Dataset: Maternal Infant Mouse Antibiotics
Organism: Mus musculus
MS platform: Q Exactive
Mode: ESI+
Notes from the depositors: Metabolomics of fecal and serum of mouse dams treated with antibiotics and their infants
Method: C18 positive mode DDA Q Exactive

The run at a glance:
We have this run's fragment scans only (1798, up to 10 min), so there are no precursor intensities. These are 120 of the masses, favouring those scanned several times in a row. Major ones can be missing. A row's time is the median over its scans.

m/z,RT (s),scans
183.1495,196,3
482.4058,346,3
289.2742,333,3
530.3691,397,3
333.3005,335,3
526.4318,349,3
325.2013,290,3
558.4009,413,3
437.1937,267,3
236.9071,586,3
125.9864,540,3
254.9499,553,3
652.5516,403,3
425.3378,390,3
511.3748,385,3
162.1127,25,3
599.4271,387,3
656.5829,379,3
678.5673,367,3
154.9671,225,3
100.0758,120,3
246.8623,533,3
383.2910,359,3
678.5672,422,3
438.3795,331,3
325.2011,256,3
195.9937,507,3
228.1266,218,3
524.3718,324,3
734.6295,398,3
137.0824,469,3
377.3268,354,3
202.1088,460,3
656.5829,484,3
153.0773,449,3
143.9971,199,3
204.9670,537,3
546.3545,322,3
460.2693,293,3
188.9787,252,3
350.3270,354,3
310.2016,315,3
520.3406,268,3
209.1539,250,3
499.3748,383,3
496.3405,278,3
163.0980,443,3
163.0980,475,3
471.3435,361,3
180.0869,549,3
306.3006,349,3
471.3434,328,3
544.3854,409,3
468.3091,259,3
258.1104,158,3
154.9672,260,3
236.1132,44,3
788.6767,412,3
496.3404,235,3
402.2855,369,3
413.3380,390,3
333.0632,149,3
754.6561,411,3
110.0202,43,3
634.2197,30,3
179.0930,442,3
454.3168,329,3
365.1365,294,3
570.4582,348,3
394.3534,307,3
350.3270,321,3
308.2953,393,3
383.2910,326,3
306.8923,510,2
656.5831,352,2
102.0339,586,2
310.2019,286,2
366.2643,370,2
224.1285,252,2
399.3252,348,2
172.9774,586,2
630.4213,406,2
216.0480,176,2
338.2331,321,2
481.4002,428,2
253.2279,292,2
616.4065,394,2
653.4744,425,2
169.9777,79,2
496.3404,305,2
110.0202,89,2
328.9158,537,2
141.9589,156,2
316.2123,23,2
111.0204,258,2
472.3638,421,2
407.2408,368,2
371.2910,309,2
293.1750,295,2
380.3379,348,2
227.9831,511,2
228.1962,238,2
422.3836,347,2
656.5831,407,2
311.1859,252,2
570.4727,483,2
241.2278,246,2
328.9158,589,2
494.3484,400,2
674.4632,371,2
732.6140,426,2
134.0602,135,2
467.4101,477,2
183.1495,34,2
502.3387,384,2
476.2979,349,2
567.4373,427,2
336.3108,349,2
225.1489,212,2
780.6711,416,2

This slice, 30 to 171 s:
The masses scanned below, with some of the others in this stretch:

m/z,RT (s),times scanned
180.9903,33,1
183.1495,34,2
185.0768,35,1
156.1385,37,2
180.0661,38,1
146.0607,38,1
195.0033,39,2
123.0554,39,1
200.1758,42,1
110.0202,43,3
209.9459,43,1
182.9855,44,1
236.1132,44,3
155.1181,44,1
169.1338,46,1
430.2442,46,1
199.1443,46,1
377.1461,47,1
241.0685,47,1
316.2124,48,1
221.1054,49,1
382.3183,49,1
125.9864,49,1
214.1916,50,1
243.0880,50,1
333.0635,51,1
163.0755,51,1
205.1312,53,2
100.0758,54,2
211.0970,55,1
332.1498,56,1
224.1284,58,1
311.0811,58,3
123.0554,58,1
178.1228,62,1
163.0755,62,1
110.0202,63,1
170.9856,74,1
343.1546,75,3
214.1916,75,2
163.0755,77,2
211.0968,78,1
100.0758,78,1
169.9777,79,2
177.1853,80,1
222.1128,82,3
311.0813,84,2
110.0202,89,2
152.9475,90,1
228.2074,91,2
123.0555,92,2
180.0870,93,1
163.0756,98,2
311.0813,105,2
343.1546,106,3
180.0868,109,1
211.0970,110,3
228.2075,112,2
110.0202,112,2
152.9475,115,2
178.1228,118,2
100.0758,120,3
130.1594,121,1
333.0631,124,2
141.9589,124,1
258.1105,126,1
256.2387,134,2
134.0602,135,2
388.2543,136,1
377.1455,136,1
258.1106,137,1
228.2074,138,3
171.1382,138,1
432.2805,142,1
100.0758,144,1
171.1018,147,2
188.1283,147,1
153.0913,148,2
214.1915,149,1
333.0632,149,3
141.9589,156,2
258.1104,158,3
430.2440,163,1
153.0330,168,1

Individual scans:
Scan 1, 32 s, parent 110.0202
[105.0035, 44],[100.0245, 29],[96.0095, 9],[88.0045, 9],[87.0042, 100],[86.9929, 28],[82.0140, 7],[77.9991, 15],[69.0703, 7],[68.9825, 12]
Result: Reads as inorganic or metal-containing ion.

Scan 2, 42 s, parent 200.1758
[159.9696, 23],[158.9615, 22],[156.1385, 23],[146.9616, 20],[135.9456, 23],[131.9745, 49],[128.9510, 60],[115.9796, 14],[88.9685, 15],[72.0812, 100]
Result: Composition C10H22N3O+; not identified further. This ion alone may not settle the call. Some main peaks are unassigned, so the spectrum may be mixed.

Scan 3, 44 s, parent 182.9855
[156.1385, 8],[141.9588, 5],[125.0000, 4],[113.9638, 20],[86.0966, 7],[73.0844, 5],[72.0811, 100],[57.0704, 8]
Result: Reads as iron adduct ion (FeC5H7N2O2+). A better scan would help confirm this.

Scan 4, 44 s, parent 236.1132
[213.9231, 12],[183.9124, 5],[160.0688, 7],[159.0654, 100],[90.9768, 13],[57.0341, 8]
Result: [M+NH4]+ of C9H14O6; best candidate, uncertain: triacetin, CC(=O)OCC(COC(C)=O)OC(C)=O.
Fragment ions:
m/z 159.0654 C7H11O4+ (loss of C2H7NO2)
m/z 57.0341 C3H5O+
Possible structures for C9H14O6 [M+NH4]+ (probability):
triacetin, CC(=O)OCC(COC(C)=O)OC(C)=O (63%)
none of these (37%)

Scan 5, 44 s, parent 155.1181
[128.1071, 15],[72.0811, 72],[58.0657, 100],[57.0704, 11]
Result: Composition C8H15N2O+; not identified further.
Fragment ions:
m/z 128.1071 C7H14NO+ (loss of HCN)
m/z 72.0811 C4H10N+ (loss of C4H5NO)
m/z 58.0657 C3H8N+ (loss of C5H7NO)
m/z 57.0704 C4H9+ (loss of C4H6N2O)

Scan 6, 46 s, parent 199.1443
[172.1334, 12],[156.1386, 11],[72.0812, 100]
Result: Composition C10H19N2O2+; not identified further.
Fragment ions:
m/z 172.1334 C9H18NO2+ (loss of HCN)
m/z 156.1386 C9H18NO+ (loss of HNCO)
m/z 72.0812 C4H10N+

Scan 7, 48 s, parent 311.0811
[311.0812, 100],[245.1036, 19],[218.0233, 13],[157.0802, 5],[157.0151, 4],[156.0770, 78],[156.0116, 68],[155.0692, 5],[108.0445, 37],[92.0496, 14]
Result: C12H14N4O4S, seen as [M+H]+. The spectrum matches Sulfadimethoxine, COc1cc(NS(=O)(=O)c2ccc(N)cc2)nc(OC)n1 (MSI level 2). The isomer Sulfadoxine (COc1ncnc(NS(=O)(=O)c2ccc(N)cc2)c1OC) fits about as well.
Fragment ions:
m/z 311.0812 C12H15N4O4S+ (precursor)
m/z 245.1036 C12H13N4O2+ (loss of H2O2S)
m/z 218.0233 C6H8N3O4S+ (loss of C6H7N)
m/z 156.0770 C6H10N3O2+
m/z 156.0116 C6H6NO2S+
m/z 108.0445 C6H6NO+
m/z 92.0496 C6H6N+

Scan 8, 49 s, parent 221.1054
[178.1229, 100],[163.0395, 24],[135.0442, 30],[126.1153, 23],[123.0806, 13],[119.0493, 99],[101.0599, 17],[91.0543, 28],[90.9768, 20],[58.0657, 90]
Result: By mass alone: 101.0599 C5H9O2+, 91.0543 C7H7+, 58.0657 C3H8N+. Often a marker: 91.0543 (benzyl or tropylium); isomers are possible. Formula: undetermined. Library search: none.

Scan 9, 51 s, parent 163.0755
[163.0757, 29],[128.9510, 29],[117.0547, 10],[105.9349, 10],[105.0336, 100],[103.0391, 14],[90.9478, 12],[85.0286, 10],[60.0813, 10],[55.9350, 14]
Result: Composition C10H11O2+; not identified further. Possibly formed in the source.
Fragment ions:
m/z 163.0757 C10H11O2+ (precursor)
m/z 105.0336 C7H5O+ (loss of C3H6O)
m/z 85.0286 C4H5O2+ (loss of C6H6)

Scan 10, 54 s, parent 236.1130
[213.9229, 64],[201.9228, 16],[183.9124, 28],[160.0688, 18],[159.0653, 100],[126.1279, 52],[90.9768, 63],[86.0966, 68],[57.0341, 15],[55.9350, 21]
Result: Composition C9H18NO6+; not identified further.
Fragment ions:
m/z 159.0653 C7H11O4+ (loss of C2H7NO2)
m/z 57.0341 C3H5O+

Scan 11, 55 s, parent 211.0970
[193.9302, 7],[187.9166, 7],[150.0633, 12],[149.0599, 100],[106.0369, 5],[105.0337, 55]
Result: C11H15O4+; most likely C11H14O4 as [M+H]+. No structure assigned. Likely class: Benzene and substituted derivatives.
Fragment ions:
m/z 149.0599 C9H9O2+ (loss of C2H6O2)
m/z 105.0337 C7H5O+
Possible structures for C11H14O4 [M+H]+ (probability):
2-(2-Hydroxyethoxy)ethyl benzoate, O=C(OCCOCCO)c1ccccc1 (56%)
none of these (44%)

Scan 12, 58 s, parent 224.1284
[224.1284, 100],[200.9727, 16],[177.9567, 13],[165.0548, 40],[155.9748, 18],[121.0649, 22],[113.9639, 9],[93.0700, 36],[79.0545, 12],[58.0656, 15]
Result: Composition C12H18NO3+; not identified further.
Fragment ions:
m/z 224.1284 C12H18NO3+ (precursor)
m/z 165.0548 C9H9O3+ (loss of C3H9N)
m/z 121.0649 C8H9O+
m/z 93.0700 C7H9+
m/z 79.0545 C6H7+
m/z 58.0656 C3H8N+

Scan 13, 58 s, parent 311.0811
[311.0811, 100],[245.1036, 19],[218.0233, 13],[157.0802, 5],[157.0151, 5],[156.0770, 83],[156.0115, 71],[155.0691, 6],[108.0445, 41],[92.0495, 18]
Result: [M+H]+, C12H14N4O4S, COc1cc(NS(=O)(=O)c2ccc(N)cc2)nc(OC)n1, Sulfadimethoxine [level 2] Ambiguous: Sulfadoxine (COc1ncnc(NS(=O)(=O)c2ccc(N)cc2)c1OC) fits too.
Fragment ions:
m/z 311.0811 C12H15N4O4S+ (precursor)
m/z 245.1036 C12H13N4O2+ (loss of H2O2S)
m/z 218.0233 C6H8N3O4S+ (loss of C6H7N)
m/z 156.0770 C6H10N3O2+
m/z 156.0115 C6H6NO2S+
m/z 108.0445 C6H6NO+
m/z 92.0495 C6H6N+

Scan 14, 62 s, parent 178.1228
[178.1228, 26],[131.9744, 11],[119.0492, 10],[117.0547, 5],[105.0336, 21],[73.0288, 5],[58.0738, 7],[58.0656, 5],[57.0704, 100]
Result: Composition C11H16NO+; not identified further.
Fragment ions:
m/z 178.1228 C11H16NO+ (precursor)
m/z 119.0492 C8H7O+ (loss of C3H9N)
m/z 105.0336 C7H5O+ (loss of C4H11N)
m/z 58.0656 C3H8N+
m/z 57.0704 C4H9+

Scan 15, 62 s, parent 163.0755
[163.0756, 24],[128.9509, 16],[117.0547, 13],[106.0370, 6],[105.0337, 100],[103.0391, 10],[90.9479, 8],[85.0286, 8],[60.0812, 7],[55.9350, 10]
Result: Composition C10H11O2+; not identified further. Possibly formed in the source.
Fragment ions:
m/z 163.0756 C10H11O2+ (precursor)
m/z 105.0337 C7H5O+ (loss of C3H6O)
m/z 85.0286 C4H5O2+ (loss of C6H6)

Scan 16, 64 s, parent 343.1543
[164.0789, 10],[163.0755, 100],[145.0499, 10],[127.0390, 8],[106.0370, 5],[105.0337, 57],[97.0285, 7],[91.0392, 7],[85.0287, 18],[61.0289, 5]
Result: Composition C20H23O5+; not identified further.
Fragment ions:
m/z 163.0755 C10H11O2+
m/z 145.0499 C6H9O4+
m/z 127.0390 C6H7O3+
m/z 105.0337 C7H5O+
m/z 97.0285 C5H5O2+
m/z 91.0392 C3H7O3+
m/z 85.0287 C4H5O2+
m/z 61.0289 C2H5O2+

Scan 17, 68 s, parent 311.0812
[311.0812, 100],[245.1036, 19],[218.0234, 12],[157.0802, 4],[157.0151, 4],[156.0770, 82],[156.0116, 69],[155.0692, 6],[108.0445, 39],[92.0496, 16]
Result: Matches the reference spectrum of Sulfadimethoxine. Formula C12H14N4O4S, ion [M+H]+, structure O(C)c1cc(NS(=O)(=O)c2ccc(N)cc2)nc(OC)n1. Ambiguous: Sulfadoxine (COc1ncnc(NS(=O)(=O)c2ccc(N)cc2)c1OC) fits too.
Fragment ions:
m/z 311.0812 C12H15N4O4S+ (precursor)
m/z 245.1036 C12H13N4O2+ (loss of H2O2S)
m/z 218.0234 C6H8N3O4S+ (loss of C6H7N)
m/z 156.0770 C6H10N3O2+
m/z 156.0116 C6H6NO2S+
m/z 108.0445 C6H6NO+
m/z 92.0496 C6H6N+

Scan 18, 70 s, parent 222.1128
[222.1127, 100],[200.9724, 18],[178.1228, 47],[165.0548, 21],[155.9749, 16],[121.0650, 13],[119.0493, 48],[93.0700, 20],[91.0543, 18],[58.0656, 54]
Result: Composition C12H16NO3+; not identified further.
Fragment ions:
m/z 222.1127 C12H16NO3+ (precursor)
m/z 178.1228 C11H16NO+ (loss of CO2)
m/z 165.0548 C9H9O3+ (loss of C3H7N)
m/z 121.0650 C8H9O+
m/z 119.0493 C8H7O+
m/z 93.0700 C7H9+
m/z 91.0543 C7H7+
m/z 58.0656 C3H8N+

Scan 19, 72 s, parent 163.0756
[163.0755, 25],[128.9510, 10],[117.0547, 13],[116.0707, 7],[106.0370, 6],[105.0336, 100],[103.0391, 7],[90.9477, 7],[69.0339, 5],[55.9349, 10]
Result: Composition C10H11O2+; not identified further. Possibly formed in the source.
Fragment ions:
m/z 163.0755 C10H11O2+ (precursor)
m/z 105.0336 C7H5O+ (loss of C3H6O)
m/z 69.0339 C4H5O+ (loss of C6H6O)

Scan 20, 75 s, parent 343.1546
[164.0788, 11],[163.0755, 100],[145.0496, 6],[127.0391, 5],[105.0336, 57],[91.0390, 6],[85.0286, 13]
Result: Composition C20H23O5+; not identified further.
Fragment ions:
m/z 163.0755 C10H11O2+
m/z 145.0496 C6H9O4+
m/z 127.0391 C6H7O3+
m/z 105.0336 C7H5O+
m/z 91.0390 C3H7O3+
m/z 85.0286 C4H5O2+

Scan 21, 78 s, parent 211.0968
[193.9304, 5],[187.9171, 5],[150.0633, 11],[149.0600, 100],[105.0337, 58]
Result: C11H15O4+; most likely C11H14O4 as [M+H]+. No structure assigned.
Fragment ions:
m/z 149.0600 C9H9O2+ (loss of C2H6O2)
m/z 105.0337 C7H5O+
Possible structures for C11H14O4 [M+H]+ (probability):
2-(2-Hydroxyethoxy)ethyl benzoate, O=C(OCCOCCO)c1ccccc1 (56%)
none of these (44%)

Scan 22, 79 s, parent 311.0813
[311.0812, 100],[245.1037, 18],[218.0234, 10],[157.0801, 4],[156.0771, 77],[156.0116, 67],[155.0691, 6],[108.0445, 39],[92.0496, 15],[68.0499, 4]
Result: Level 2: Sulfadimethoxine | C12H14N4O4S | [M+H]+ | COc1cc(NS(=O)(=O)c2ccc(N)cc2)nc(OC)n1 Alternative with the same formula: Sulfadoxine (COc1ncnc(NS(=O)(=O)c2ccc(N)cc2)c1OC).
Fragment ions:
m/z 311.0812 C12H15N4O4S+ (precursor)
m/z 245.1037 C12H13N4O2+ (loss of H2O2S)
m/z 218.0234 C6H8N3O4S+ (loss of C6H7N)
m/z 156.0771 C6H10N3O2+
m/z 156.0116 C6H6NO2S+
m/z 108.0445 C6H6NO+
m/z 92.0496 C6H6N+

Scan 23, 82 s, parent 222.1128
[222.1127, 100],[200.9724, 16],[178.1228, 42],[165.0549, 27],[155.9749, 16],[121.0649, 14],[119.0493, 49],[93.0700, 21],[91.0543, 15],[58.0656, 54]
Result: Composition C12H16NO3+; not identified further.
Fragment ions:
m/z 222.1127 C12H16NO3+ (precursor)
m/z 178.1228 C11H16NO+ (loss of CO2)
m/z 165.0549 C9H9O3+ (loss of C3H7N)
m/z 121.0649 C8H9O+
m/z 119.0493 C8H7O+
m/z 93.0700 C7H9+
m/z 91.0543 C7H7+
m/z 58.0656 C3H8N+

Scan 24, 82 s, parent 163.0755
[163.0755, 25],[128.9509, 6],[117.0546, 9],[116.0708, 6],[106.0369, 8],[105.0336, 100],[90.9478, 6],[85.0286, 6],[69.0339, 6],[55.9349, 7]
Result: Composition C10H11O2+; not identified further. Possibly formed in the source.
Fragment ions:
m/z 163.0755 C10H11O2+ (precursor)
m/z 105.0336 C7H5O+ (loss of C3H6O)
m/z 85.0286 C4H5O2+ (loss of C6H6)
m/z 69.0339 C4H5O+ (loss of C6H6O)

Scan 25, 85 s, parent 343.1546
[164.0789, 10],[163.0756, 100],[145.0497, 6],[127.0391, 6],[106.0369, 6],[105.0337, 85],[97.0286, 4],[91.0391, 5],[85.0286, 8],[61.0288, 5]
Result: Composition C20H23O5+; not identified further.
Fragment ions:
m/z 163.0756 C10H11O2+
m/z 145.0497 C6H9O4+
m/z 127.0391 C6H7O3+
m/z 105.0337 C7H5O+
m/z 97.0286 C5H5O2+
m/z 91.0391 C3H7O3+
m/z 85.0286 C4H5O2+
m/z 61.0288 C2H5O2+

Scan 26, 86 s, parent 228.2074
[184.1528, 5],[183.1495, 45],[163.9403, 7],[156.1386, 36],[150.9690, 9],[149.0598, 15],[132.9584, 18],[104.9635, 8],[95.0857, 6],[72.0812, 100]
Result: Composition C12H26N3O+; not identified further.
Fragment ions:
m/z 183.1495 C10H19N2O+ (loss of C2H7N)
m/z 156.1386 C9H18NO+ (loss of C3H8N2)
m/z 95.0857 C7H11+
m/z 72.0812 C4H10N+

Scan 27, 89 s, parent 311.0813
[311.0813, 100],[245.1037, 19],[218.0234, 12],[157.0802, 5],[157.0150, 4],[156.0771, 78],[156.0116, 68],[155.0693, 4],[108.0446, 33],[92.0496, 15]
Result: Putatively Sulfadimethoxine (C12H14N4O4S, [M+H]+): COc1cc(NS(=O)(=O)c2ccc(N)cc2)nc(OC)n1 Ambiguous: Sulfadoxine (COc1ncnc(NS(=O)(=O)c2ccc(N)cc2)c1OC) fits too.
Fragment ions:
m/z 311.0813 C12H15N4O4S+ (precursor)
m/z 245.1037 C12H13N4O2+ (loss of H2O2S)
m/z 218.0234 C6H8N3O4S+ (loss of C6H7N)
m/z 156.0771 C6H10N3O2+
m/z 156.0116 C6H6NO2S+
m/z 108.0446 C6H6NO+
m/z 92.0496 C6H6N+

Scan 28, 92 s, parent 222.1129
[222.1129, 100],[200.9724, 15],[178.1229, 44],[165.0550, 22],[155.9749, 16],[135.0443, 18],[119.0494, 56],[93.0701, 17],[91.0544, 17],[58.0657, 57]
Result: Composition C12H16NO3+; not identified further.
Fragment ions:
m/z 222.1129 C12H16NO3+ (precursor)
m/z 178.1229 C11H16NO+ (loss of CO2)
m/z 165.0550 C9H9O3+ (loss of C3H7N)
m/z 135.0443 C8H7O2+ (loss of C4H9NO)
m/z 119.0494 C8H7O+
m/z 93.0701 C7H9+
m/z 91.0544 C7H7+
m/z 58.0657 C3H8N+

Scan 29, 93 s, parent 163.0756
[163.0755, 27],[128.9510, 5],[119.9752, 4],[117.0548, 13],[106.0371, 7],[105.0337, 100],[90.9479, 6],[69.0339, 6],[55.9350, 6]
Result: Composition C10H11O2+; not identified further. Possibly formed in the source.
Fragment ions:
m/z 163.0755 C10H11O2+ (precursor)
m/z 105.0337 C7H5O+ (loss of C3H6O)
m/z 69.0339 C4H5O+ (loss of C6H6O)

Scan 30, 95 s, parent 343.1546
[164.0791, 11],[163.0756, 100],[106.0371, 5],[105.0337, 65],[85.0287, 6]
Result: Composition C20H23O5+; not identified further.
Fragment ions:
m/z 163.0756 C10H11O2+
m/z 105.0337 C7H5O+
m/z 85.0287 C4H5O2+

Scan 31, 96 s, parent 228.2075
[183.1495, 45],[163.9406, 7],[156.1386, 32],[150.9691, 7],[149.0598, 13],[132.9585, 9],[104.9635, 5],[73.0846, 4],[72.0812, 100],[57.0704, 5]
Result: Composition C12H26N3O+; not identified further.
Fragment ions:
m/z 183.1495 C10H19N2O+ (loss of C2H7N)
m/z 156.1386 C9H18NO+ (loss of C3H8N2)
m/z 72.0812 C4H10N+
m/z 57.0704 C4H9+

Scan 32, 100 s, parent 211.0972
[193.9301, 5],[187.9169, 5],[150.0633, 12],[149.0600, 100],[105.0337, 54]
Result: C11H15O4+; most likely C11H14O4 as [M+H]+. No structure assigned. Likely class: Benzene and substituted derivatives.
Fragment ions:
m/z 149.0600 C9H9O2+ (loss of C2H6O2)
m/z 105.0337 C7H5O+
Possible structures for C11H14O4 [M+H]+ (probability):
2-(2-Hydroxyethoxy)ethyl benzoate, O=C(OCCOCCO)c1ccccc1 (56%)
none of these (44%)

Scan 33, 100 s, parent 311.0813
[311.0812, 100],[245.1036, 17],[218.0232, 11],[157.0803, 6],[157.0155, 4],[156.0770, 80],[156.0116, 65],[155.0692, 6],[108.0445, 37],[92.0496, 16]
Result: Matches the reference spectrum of Sulfadimethoxine. Formula C12H14N4O4S, ion [M+H]+, structure c1c(NS(=O)(=O)c2ccc(N)cc2)nc(OC)nc1OC. Alternative with the same formula: Sulfadoxine (COc1ncnc(NS(=O)(=O)c2ccc(N)cc2)c1OC).
Fragment ions:
m/z 311.0812 C12H15N4O4S+ (precursor)
m/z 245.1036 C12H13N4O2+ (loss of H2O2S)
m/z 218.0232 C6H8N3O4S+ (loss of C6H7N)
m/z 156.0770 C6H10N3O2+
m/z 156.0116 C6H6NO2S+
m/z 108.0445 C6H6NO+
m/z 92.0496 C6H6N+

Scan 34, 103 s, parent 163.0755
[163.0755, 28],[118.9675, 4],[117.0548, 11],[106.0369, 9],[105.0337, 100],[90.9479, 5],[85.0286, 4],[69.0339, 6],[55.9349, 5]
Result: Composition C10H11O2+; not identified further. Possibly formed in the source.
Fragment ions:
m/z 163.0755 C10H11O2+ (precursor)
m/z 105.0337 C7H5O+ (loss of C3H6O)
m/z 85.0286 C4H5O2+ (loss of C6H6)
m/z 69.0339 C4H5O+ (loss of C6H6O)

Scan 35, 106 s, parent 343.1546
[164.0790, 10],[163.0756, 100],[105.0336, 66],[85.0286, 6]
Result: Composition C20H23O5+; not identified further.
Fragment ions:
m/z 163.0756 C10H11O2+
m/z 105.0336 C7H5O+
m/z 85.0286 C4H5O2+

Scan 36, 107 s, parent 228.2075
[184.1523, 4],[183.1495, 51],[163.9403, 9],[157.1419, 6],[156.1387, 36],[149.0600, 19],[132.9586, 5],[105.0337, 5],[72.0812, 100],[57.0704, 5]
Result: Composition C12H26N3O+; not identified further.
Fragment ions:
m/z 183.1495 C10H19N2O+ (loss of C2H7N)
m/z 156.1387 C9H18NO+ (loss of C3H8N2)
m/z 105.0337 C7H5O+
m/z 72.0812 C4H10N+
m/z 57.0704 C4H9+

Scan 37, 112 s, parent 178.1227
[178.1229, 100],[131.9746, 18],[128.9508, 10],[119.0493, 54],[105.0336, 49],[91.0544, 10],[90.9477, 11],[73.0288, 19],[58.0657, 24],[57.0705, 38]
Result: Composition C11H16NO+; not identified further.
Fragment ions:
m/z 178.1229 C11H16NO+ (precursor)
m/z 119.0493 C8H7O+ (loss of C3H9N)
m/z 105.0336 C7H5O+ (loss of C4H11N)
m/z 91.0544 C7H7+ (loss of C4H9NO)
m/z 58.0657 C3H8N+
m/z 57.0705 C4H9+

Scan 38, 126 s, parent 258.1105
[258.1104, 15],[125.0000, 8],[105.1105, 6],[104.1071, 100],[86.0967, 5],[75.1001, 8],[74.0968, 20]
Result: C8H20NO6P, [M+H]+: Glycero-3-phosphocholine or an isomer (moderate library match). C[N+](C)(C)CCOP(=O)([O-])OCC(O)CO.
Fragment ions:
m/z 258.1104 C8H21NO6P+ (precursor)
m/z 125.0000 C2H6O4P+
m/z 104.1071 C5H14NO+
m/z 86.0967 C5H12N+

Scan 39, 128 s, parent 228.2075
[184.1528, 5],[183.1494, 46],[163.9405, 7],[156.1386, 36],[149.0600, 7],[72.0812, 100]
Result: Composition C12H26N3O+; not identified further.
Fragment ions:
m/z 183.1494 C10H19N2O+ (loss of C2H7N)
m/z 156.1386 C9H18NO+ (loss of C3H8N2)
m/z 72.0812 C4H10N+

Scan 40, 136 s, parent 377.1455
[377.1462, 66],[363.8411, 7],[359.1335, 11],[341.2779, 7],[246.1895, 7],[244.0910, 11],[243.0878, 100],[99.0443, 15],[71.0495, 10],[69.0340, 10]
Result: [M+H]+ of C17H20N4O6: Riboflavin, Cc1cc2nc3c(=O)[nH]c(=O)nc-3n(CC(O)C(O)C(O)CO)c2cc1C, or an isomer much like it.
Fragment ions:
m/z 377.1462 C17H21N4O6+ (precursor)
m/z 243.0878 C12H11N4O2+
m/z 99.0443 C5H7O2+
m/z 71.0495 C4H7O+
m/z 69.0340 C4H5O+
Possible structures for C17H20N4O6 [M+H]+ (probability):
Riboflavin, Cc1cc2nc3c(=O)[nH]c(=O)nc-3n(CC(O)C(O)C(O)CO)c2cc1C (42%)
Cc1ccc2c(nc3c(=O)[nH]c(=O)nc-3n2CC(O)C(O)C(O)CO)c1C (5%)
C=c1nc2c(c(=O)[nH]1)=Nc1cc(C)c(O)cc1N2CC(O)C(O)C(O)CO (4%)
none of these (49%)

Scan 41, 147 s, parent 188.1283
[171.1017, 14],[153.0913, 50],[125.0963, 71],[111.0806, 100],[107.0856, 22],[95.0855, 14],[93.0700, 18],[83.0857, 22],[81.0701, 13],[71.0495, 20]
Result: C9H18NO3+; most likely C9H14O3 as [M+NH4]+. No structure assigned.
Fragment ions:
m/z 171.1017 C9H15O3+ (loss of NH3)
m/z 153.0913 C9H13O2+ (loss of H2O + NH3)
m/z 125.0963 C8H13O+ (loss of CH5NO2)
m/z 111.0806 C7H11O+ (loss of C2H7NO2)
m/z 107.0856 C8H11+
m/z 95.0855 C7H11+ (loss of C2H7NO3)
m/z 93.0700 C7H9+
m/z 83.0857 C6H11+
m/z 81.0701 C6H9+
m/z 71.0495 C4H7O+

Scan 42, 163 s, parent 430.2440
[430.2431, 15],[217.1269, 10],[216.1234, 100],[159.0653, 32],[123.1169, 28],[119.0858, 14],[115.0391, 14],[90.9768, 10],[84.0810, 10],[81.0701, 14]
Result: C21H36NO8+; most likely C21H35NO8 as [M+H]+. No structure assigned. Likely class: Carboxylic acids and derivatives.
Fragment ions:
m/z 430.2431 C21H36NO8+ (precursor)
m/z 216.1234 C10H18NO4+
m/z 159.0653 C7H11O4+
m/z 123.1169 C9H15+
m/z 119.0858 C9H11+
m/z 115.0391 C5H7O3+
m/z 84.0810 C5H10N+
m/z 81.0701 C6H9+
Possible structures for C21H35NO8 [M+H]+ (probability):
COC(=O)CCC(=O)OCCN1C(C)(C)CC(OC(=O)CCC(=O)OC)CC1(C)C (57%)
none of these (43%)

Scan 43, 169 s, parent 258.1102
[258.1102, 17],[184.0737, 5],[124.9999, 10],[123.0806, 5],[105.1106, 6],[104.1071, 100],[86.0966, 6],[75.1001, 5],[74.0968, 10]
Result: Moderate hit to Glycero-3-phosphocholine, C[N+](C)(C)CCOP(=O)(O)OCC(O)CO; C8H21NO6P as [M]+. The formula is firmer than the structure.
Fragment ions:
m/z 258.1102 C8H21NO6P+ (precursor)
m/z 184.0737 C5H15NO4P+ (loss of C3H6O2)
m/z 124.9999 C2H6O4P+
m/z 104.1071 C5H14NO+
m/z 86.0966 C5H12N+

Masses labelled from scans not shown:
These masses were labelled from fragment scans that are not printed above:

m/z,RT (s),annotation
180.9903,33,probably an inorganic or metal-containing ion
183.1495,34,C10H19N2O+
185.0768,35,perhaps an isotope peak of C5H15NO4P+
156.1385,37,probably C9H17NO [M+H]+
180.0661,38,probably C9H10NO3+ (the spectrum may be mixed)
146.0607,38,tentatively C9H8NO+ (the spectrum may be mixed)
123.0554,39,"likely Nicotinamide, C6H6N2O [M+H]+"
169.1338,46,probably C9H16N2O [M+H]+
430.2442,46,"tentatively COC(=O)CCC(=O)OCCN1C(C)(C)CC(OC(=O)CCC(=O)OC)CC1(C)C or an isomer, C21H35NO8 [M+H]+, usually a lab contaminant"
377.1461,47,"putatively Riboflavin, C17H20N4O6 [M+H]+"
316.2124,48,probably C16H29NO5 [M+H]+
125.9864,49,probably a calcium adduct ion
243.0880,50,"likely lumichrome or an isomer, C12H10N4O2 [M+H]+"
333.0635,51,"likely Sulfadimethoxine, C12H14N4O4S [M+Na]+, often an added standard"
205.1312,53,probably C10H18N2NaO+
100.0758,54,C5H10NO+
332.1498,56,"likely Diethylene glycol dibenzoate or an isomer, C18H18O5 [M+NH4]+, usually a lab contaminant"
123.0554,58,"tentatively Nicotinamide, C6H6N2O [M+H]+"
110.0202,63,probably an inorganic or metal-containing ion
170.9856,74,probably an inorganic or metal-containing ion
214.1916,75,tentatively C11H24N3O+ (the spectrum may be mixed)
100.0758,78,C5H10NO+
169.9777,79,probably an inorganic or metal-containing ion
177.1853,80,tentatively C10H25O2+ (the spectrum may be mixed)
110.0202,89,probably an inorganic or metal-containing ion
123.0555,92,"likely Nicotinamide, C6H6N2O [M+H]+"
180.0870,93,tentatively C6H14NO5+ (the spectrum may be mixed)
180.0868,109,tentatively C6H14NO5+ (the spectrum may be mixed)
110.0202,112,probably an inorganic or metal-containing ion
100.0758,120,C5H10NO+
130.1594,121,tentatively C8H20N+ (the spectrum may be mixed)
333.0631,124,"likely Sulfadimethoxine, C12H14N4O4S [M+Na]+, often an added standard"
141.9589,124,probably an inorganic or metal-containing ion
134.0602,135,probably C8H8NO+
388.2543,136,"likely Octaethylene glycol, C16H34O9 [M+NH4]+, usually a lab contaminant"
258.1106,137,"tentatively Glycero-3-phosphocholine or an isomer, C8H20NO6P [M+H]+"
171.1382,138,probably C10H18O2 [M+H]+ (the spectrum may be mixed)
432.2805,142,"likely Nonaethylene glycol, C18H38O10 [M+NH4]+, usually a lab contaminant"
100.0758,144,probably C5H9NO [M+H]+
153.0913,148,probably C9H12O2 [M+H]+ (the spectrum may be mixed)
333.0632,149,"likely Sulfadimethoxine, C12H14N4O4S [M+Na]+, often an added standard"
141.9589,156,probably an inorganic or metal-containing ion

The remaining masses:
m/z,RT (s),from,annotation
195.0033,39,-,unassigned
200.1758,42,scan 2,probably C10H22N3O+ (the spectrum may be mixed)
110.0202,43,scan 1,probably an inorganic or metal-containing ion
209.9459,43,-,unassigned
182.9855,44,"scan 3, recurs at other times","probably an iron adduct ion (perhaps background, or a peak's tail)"
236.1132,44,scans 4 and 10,"tentatively triacetin, C9H14O6 [M+NH4]+"
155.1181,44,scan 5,C8H15N2O+
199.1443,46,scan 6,C10H19N2O2+
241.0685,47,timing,probably [M+Na]+ of the molecule that gives 236.1132 (tentatively triacetin)
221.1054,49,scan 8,unassigned
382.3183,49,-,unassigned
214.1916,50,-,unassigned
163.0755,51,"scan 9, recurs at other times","C10H11O2+ (perhaps background, or a peak's tail)"
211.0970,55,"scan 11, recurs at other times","probably C11H14O4 [M+H]+ (perhaps background, or a peak's tail)"
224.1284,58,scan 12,C12H18NO3+
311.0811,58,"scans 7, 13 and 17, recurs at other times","putatively Sulfadimethoxine or an isomer, C12H14N4O4S [M+H]+, often an added standard (perhaps background, or a peak's tail)"
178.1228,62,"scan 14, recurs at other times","C11H16NO+ (perhaps background, or a peak's tail)"
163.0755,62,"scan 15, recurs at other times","C10H11O2+ (perhaps background, or a peak's tail)"
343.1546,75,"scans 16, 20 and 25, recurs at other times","C20H23O5+ (perhaps background, or a peak's tail)"
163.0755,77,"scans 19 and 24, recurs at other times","C10H11O2+ (perhaps background, or a peak's tail)"
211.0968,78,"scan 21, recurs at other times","probably C11H14O4 [M+H]+ (perhaps background, or a peak's tail)"
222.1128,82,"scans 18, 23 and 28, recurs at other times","C12H16NO3+ (perhaps background, or a peak's tail)"
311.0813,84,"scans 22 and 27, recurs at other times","putatively Sulfadimethoxine or an isomer, C12H14N4O4S [M+H]+, often an added standard (perhaps background, or a peak's tail)"
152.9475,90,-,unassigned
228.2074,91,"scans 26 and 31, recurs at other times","C12H26N3O+ (perhaps background, or a peak's tail)"
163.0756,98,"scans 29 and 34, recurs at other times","C10H11O2+ (perhaps background, or a peak's tail)"
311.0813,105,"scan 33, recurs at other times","putatively Sulfadimethoxine or an isomer, C12H14N4O4S [M+H]+, often an added standard (perhaps background, or a peak's tail)"
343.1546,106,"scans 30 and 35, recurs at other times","C20H23O5+ (perhaps background, or a peak's tail)"
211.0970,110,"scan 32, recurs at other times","probably C11H14O4 [M+H]+ (perhaps background, or a peak's tail)"
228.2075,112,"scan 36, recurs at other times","C12H26N3O+ (perhaps background, or a peak's tail)"
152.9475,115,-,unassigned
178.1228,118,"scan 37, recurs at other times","C11H16NO+ (perhaps background, or a peak's tail)"
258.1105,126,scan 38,"tentatively Glycero-3-phosphocholine or an isomer, C8H20NO6P [M+H]+"
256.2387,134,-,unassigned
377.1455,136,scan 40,"Riboflavin or an isomer, C17H20N4O6 [M+H]+"
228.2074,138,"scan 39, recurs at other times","C12H26N3O+ (perhaps background, or a peak's tail)"
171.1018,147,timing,probably [M+H]+ of the molecule that gives 188.1283 (C9H14O3)
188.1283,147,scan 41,probably C9H14O3 [M+NH4]+
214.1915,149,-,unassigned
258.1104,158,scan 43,"tentatively Glycero-3-phosphocholine or an isomer, C8H21NO6P [M]+"
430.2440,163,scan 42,probably C21H35NO8 [M+H]+
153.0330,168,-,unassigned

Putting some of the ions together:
- At 44 s, 2 masses probably come from one molecule, tentatively triacetin (C9H14O6): 236.1132 [M+NH4]+ and 241.0685 [M+Na]+.
- At 147 s, 2 masses probably come from one molecule, C9H14O3: 188.1283 [M+NH4]+ and 171.1018 [M+H]+.